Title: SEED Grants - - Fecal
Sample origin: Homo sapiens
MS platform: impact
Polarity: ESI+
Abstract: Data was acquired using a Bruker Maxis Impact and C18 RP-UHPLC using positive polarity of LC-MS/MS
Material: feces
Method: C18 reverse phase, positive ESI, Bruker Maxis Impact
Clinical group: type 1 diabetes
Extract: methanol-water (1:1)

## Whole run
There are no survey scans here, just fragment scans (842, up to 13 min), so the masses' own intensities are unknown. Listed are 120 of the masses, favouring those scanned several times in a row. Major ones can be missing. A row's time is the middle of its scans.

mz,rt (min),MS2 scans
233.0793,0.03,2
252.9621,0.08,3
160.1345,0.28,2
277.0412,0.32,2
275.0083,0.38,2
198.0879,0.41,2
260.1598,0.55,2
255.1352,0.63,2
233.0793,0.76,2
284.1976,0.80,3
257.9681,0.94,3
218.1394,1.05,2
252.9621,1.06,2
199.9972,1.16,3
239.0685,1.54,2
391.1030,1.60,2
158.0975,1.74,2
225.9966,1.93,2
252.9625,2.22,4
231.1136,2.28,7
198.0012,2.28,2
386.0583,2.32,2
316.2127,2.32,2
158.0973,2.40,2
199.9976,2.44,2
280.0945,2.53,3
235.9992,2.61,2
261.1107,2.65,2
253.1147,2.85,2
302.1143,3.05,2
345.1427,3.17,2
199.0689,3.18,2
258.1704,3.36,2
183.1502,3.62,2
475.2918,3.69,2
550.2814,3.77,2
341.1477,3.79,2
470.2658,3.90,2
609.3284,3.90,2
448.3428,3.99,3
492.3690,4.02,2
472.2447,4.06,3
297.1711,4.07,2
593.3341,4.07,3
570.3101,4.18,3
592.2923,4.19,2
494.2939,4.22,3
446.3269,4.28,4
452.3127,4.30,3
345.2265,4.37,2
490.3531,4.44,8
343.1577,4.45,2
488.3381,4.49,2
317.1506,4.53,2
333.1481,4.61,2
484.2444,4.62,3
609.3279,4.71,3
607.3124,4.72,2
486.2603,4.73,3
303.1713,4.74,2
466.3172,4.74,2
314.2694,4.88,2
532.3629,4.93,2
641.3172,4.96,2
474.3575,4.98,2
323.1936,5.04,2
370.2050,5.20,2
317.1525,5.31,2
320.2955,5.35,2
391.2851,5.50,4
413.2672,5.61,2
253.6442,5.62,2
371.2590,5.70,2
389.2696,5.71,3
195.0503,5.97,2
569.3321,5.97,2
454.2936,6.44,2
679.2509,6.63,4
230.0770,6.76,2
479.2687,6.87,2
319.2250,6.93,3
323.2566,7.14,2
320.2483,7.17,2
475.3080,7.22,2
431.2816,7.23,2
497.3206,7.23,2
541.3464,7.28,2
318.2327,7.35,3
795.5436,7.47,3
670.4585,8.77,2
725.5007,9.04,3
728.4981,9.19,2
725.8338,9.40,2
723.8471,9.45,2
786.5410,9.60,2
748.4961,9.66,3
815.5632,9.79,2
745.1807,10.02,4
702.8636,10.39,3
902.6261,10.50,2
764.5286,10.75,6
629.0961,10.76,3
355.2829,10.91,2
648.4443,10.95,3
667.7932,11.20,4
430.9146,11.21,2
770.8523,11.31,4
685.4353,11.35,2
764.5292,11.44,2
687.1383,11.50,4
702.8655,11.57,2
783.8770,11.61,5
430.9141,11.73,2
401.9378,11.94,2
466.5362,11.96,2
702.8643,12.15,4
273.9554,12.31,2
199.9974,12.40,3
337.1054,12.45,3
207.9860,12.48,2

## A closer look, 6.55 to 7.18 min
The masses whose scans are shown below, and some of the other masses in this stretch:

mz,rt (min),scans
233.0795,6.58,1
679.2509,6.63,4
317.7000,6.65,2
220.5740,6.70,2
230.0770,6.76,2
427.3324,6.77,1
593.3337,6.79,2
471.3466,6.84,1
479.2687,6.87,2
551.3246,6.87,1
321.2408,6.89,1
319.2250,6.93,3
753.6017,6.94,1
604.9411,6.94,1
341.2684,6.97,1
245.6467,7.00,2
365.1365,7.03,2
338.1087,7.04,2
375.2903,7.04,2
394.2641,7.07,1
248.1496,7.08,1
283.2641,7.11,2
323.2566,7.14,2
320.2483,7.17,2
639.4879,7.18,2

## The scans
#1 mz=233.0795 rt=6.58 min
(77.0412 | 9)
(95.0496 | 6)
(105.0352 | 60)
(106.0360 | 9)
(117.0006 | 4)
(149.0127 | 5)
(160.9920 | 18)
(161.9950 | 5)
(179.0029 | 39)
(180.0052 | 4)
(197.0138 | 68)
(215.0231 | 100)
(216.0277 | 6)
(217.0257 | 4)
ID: Best ion formula, uncertain: C11H14NaO4+. The call may need more than this one scan. Much of the strong signal is not assigned to this ion.

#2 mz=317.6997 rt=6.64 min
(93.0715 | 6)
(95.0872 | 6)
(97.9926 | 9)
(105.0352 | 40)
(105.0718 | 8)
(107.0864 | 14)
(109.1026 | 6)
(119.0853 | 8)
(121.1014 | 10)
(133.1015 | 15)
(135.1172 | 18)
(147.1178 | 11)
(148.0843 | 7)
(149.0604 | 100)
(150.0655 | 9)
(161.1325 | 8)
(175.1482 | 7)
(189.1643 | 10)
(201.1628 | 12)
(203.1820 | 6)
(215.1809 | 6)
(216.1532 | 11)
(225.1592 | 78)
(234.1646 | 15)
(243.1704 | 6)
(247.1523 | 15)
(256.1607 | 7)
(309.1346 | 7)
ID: Small ions: 109.1026 C8H13+, 107.0864 C8H11+, 95.0872 C7H11+, 93.0715 C7H9+.

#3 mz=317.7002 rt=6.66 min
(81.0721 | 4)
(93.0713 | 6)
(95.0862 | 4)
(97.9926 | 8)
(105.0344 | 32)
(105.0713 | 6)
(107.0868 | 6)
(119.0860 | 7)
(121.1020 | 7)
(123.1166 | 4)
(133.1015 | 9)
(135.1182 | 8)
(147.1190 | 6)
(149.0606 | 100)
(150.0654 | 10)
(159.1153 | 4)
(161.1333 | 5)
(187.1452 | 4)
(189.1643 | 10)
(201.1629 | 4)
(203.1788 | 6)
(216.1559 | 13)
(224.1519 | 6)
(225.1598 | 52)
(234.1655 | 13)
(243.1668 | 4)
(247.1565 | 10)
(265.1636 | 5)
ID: Small ions: 107.0868 C8H11+, 105.0713 C8H9+, 93.0713 C7H9+.

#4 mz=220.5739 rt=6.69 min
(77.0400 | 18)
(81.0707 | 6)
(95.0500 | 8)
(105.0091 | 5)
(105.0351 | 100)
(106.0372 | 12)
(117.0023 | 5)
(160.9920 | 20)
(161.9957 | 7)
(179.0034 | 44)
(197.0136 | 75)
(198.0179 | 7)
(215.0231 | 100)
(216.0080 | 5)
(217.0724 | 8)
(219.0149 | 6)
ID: No confident match or formula.

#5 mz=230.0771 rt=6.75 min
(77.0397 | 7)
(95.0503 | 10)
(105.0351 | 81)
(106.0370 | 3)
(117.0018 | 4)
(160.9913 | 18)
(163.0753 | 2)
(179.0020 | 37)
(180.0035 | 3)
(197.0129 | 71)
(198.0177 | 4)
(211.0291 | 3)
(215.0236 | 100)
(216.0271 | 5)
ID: Small ions: 77.0397 C6H5+.

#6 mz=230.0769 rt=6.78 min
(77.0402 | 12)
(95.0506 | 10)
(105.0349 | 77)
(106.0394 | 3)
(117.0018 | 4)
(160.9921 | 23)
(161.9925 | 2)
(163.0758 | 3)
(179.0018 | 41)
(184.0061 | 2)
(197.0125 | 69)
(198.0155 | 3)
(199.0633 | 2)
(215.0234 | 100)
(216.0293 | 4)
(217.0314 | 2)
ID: Small ions: 77.0402 C6H5+.

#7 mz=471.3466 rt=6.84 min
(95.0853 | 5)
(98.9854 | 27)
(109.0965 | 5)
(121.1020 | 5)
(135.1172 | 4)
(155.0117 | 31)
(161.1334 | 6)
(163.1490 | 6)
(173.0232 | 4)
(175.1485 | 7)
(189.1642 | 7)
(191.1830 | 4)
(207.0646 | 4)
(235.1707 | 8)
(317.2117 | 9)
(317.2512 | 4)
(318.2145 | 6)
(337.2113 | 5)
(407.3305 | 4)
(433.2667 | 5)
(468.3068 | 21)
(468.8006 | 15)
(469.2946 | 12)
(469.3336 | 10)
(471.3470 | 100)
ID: Likely formula C30H46O4 ([M+H]+, ion C30H47O4+).

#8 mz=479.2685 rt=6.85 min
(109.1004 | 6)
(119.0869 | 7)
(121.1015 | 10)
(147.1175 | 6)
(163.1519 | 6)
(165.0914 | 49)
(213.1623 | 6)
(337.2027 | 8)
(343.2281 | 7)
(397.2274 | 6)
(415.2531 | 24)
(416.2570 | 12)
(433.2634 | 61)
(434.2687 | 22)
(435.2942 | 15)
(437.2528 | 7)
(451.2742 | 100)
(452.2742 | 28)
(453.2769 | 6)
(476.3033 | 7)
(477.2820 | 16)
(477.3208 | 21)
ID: Ranked ion formulas (unconfirmed): C26H39O8+ 0.19. Neutral losses: CO to 451.2742, CH2O2 to 433.2634, CH2O2 + H2O to 415.2531. Small ions: 147.1175 C11H15+, 121.1015 C9H13+, 119.0869 C9H11+.

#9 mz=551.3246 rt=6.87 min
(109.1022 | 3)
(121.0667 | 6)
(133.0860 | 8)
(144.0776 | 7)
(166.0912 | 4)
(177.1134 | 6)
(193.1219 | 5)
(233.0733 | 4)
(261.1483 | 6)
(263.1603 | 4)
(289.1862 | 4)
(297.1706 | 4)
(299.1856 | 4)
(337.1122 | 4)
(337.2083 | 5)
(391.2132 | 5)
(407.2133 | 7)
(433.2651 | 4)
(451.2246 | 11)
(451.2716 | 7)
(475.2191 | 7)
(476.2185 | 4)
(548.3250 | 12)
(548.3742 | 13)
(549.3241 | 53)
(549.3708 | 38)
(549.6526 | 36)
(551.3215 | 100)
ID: Small ions: 121.0667 C8H9O+, 109.1022 C8H13+.

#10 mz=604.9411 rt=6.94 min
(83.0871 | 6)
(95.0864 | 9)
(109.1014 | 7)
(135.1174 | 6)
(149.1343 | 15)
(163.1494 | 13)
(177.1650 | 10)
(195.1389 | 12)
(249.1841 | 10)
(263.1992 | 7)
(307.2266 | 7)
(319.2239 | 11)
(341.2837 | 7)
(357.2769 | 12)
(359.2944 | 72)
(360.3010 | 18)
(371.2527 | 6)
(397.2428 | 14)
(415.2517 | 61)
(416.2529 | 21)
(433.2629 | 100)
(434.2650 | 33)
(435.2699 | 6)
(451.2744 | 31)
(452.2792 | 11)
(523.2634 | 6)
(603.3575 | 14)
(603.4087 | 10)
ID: Small ions: 163.1494 C12H19+, 149.1343 C11H17+, 135.1174 C10H15+, 109.1014 C8H13+, 95.0864 C7H11+, 83.0871 C6H11+.

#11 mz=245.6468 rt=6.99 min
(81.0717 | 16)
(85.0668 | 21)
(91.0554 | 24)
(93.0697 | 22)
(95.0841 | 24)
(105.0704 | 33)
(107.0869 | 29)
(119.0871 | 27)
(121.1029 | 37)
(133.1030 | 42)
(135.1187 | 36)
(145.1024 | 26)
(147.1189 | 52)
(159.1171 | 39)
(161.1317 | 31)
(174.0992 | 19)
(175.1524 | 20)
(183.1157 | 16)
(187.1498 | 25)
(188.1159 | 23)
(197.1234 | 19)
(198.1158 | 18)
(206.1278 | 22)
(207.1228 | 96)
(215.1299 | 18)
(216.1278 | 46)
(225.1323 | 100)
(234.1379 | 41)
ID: Unknown.

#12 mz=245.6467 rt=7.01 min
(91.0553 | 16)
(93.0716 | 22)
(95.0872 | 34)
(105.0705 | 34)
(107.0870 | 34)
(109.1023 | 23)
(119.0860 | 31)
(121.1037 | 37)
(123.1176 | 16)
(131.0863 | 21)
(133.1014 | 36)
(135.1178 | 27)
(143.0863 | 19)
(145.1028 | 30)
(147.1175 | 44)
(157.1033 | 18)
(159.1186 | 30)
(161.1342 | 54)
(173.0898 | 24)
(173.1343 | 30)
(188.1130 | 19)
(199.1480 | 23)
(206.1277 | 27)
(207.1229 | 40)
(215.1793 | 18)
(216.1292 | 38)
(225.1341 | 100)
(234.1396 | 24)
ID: Unknown.

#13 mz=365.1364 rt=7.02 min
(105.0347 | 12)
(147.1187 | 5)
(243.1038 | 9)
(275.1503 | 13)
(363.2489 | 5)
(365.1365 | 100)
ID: Best ion formula, uncertain: C20H22NaO5+. A better scan would help confirm this. Estimated probability 0.69.
Peaks:
- 105.0347: C7H5O+
- 147.1187: C11H15+
- 243.1038: C15H15O3+
- 365.1365: precursor

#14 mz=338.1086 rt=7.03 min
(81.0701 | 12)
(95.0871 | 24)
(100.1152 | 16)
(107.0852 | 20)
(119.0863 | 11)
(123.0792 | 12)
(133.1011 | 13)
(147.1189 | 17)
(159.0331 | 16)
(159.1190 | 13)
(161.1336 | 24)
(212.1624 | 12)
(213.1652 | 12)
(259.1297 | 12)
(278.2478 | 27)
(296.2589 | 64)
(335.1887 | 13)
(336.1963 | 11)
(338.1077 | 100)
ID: Small ions: 161.1336 C12H17+, 119.0863 C9H11+, 95.0871 C7H11+, 81.0701 C6H9+.

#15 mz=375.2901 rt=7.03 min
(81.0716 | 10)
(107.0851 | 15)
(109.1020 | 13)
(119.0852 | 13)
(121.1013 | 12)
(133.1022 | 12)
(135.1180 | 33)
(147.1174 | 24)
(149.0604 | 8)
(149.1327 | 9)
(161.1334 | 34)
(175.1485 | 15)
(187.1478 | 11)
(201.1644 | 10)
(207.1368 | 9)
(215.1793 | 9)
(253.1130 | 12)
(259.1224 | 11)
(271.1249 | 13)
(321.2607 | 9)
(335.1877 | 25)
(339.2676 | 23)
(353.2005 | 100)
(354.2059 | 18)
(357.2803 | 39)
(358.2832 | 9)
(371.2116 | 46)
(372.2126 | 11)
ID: Composition C24H39O3+; not identified further. Estimated probability 0.99. Likely class: Steroids and steroid derivatives.
Peaks:
- 107.0851: C8H11+
- 109.1020: C8H13+
- 119.0852: C9H11+
- 121.1013: C9H13+
- 133.1022: C10H13+
- 135.1180: C10H15+
- 147.1174: C11H15+
- 149.0604: C9H9O2+
- 149.1327: C11H17+
- 161.1334: C12H17+
- 175.1485: C13H19+
- 187.1478: C14H19+
- 201.1644: C15H21+
- 215.1793: C16H23+
- 321.2607: C24H33+ loss of 3 H2O
- 339.2676: C24H35O+ loss of 2 H2O
- 357.2803: C24H37O2+ loss of H2O

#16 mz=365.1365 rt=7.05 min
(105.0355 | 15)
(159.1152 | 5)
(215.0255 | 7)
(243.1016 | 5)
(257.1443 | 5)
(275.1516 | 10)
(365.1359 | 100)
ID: Best ion formula, uncertain: C20H22NaO5+. A better scan would help confirm this.

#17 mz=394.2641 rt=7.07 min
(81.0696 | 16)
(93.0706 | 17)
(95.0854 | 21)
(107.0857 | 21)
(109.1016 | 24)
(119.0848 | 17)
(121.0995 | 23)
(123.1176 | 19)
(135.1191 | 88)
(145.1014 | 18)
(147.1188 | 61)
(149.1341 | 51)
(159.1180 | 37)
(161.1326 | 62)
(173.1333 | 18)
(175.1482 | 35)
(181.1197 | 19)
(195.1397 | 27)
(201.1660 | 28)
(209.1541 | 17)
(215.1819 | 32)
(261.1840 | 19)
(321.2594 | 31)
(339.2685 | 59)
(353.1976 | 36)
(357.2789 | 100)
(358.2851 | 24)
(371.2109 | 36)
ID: Small ions: 173.1333 C13H17+, 159.1180 C12H15+, 149.1341 C11H17+, 147.1188 C11H15+, 123.1176 C9H15+, 109.1016 C8H13+, 107.0857 C8H11+, 93.0706 C7H9+.

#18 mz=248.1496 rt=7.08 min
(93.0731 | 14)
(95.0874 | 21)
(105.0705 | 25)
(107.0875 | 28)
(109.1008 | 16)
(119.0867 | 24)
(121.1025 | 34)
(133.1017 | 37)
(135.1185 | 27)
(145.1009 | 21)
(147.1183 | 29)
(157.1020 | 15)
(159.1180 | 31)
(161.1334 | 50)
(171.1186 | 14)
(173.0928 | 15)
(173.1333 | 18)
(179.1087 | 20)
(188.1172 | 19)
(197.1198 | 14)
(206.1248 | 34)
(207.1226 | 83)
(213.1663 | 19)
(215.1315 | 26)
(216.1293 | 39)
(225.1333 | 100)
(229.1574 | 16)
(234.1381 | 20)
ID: Small ions: 173.1333 C13H17+, 171.1186 C13H15+, 161.1334 C12H17+, 159.1180 C12H15+, 157.1020 C12H13+, 147.1183 C11H15+, 135.1185 C10H15+, 121.1025 C9H13+, 119.0867 C9H11+.

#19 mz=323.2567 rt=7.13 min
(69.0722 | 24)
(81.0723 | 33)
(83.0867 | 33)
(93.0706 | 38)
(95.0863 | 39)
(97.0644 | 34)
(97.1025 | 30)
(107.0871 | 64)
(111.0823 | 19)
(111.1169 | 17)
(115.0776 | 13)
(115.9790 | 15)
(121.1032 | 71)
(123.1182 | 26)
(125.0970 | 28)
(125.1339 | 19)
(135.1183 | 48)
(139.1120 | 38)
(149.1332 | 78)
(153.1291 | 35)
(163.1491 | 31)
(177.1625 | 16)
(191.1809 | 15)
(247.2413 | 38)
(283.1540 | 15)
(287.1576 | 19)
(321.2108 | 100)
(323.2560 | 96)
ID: Best ion formula, uncertain: C18H36NaO3+. Estimated probability 0.75.
Peaks:
- 83.0867: C6H11+
- 93.0706: C7H9+
- 95.0863: C7H11+
- 97.0644: C6H9O+
- 97.1025: C7H13+
- 107.0871: C8H11+
- 111.1169: C8H15+
- 123.1182: C9H15+
- 125.0970: C8H13O+
- 125.1339: C9H17+
- 135.1183: C10H15+
- 139.1120: C9H15O+
- 149.1332: C11H17+
- 153.1291: C10H17O+
- 163.1491: C12H19+
- 323.2560: precursor
Chance of each structure for C18H36O3 [M+Na]+:
- 24% 18-hydroxyoctadecanoic acid, O=C(O)CCCCCCCCCCCCCCCCCO
- 11% 10(S)-Hydroxyoctadecanoic acid, CCCCCCCCC(O)CCCCCCCCC(=O)O
- 4% 9-hydroxy-octadecanoate, CCCCCCCCCC(O)CCCCCCCC(=O)O
- 4% 11-Hydroxystearic acid, CCCCCCCC(O)CCCCCCCCCC(=O)O
- 57% other

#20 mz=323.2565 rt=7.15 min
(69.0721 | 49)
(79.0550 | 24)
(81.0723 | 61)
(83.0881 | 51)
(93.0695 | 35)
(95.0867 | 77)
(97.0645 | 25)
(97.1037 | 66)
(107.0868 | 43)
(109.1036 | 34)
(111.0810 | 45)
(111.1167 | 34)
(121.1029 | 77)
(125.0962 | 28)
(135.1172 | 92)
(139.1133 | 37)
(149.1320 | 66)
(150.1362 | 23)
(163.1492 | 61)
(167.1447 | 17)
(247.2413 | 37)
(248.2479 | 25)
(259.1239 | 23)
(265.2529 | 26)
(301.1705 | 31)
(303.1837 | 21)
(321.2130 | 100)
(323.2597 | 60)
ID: Best ion formula, uncertain: C18H36NaO3+. Estimated probability 0.75.
Peaks:
- 79.0550: C6H7+
- 93.0695: C7H9+
- 95.0867: C7H11+
- 97.0645: C6H9O+
- 107.0868: C8H11+
- 111.0810: C7H11O+
- 111.1167: C8H15+
- 121.1029: C9H13+
- 125.0962: C8H13O+
- 135.1172: C10H15+
- 139.1133: C9H15O+
- 163.1492: C12H19+
- 167.1447: C11H19O+
- 323.2597: precursor
Chance of each structure for C18H36O3 [M+Na]+:
- 24% 18-hydroxyoctadecanoic acid, O=C(O)CCCCCCCCCCCCCCCCCO
- 11% 10(S)-Hydroxyoctadecanoic acid, CCCCCCCCC(O)CCCCCCCCC(=O)O
- 4% 9-hydroxy-octadecanoate, CCCCCCCCCC(O)CCCCCCCC(=O)O
- 4% 11-Hydroxystearic acid, CCCCCCCC(O)CCCCCCCCCC(=O)O
- 57% other

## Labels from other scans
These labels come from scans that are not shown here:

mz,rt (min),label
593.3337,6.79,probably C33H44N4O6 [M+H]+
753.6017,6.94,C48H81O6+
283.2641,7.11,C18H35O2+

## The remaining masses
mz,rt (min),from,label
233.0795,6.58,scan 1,tentatively C11H14NaO4+ (the spectrum may be mixed)
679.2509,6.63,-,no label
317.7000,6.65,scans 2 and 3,no label
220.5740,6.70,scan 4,no label
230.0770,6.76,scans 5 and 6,no label
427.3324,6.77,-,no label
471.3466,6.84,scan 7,probably C30H46O4 [M+H]+
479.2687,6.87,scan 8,no label
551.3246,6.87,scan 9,no label
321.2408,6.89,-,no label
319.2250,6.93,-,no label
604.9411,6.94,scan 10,no label
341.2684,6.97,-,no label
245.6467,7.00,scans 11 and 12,no label
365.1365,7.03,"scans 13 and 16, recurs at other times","tentatively C20H22NaO5+ (perhaps background, or a peak's tail)"
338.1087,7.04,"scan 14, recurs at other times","no label (perhaps background, or a peak's tail)"
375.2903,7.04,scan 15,C24H39O3+
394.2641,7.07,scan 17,no label
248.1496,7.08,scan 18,no label
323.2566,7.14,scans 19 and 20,tentatively C18H36NaO3+
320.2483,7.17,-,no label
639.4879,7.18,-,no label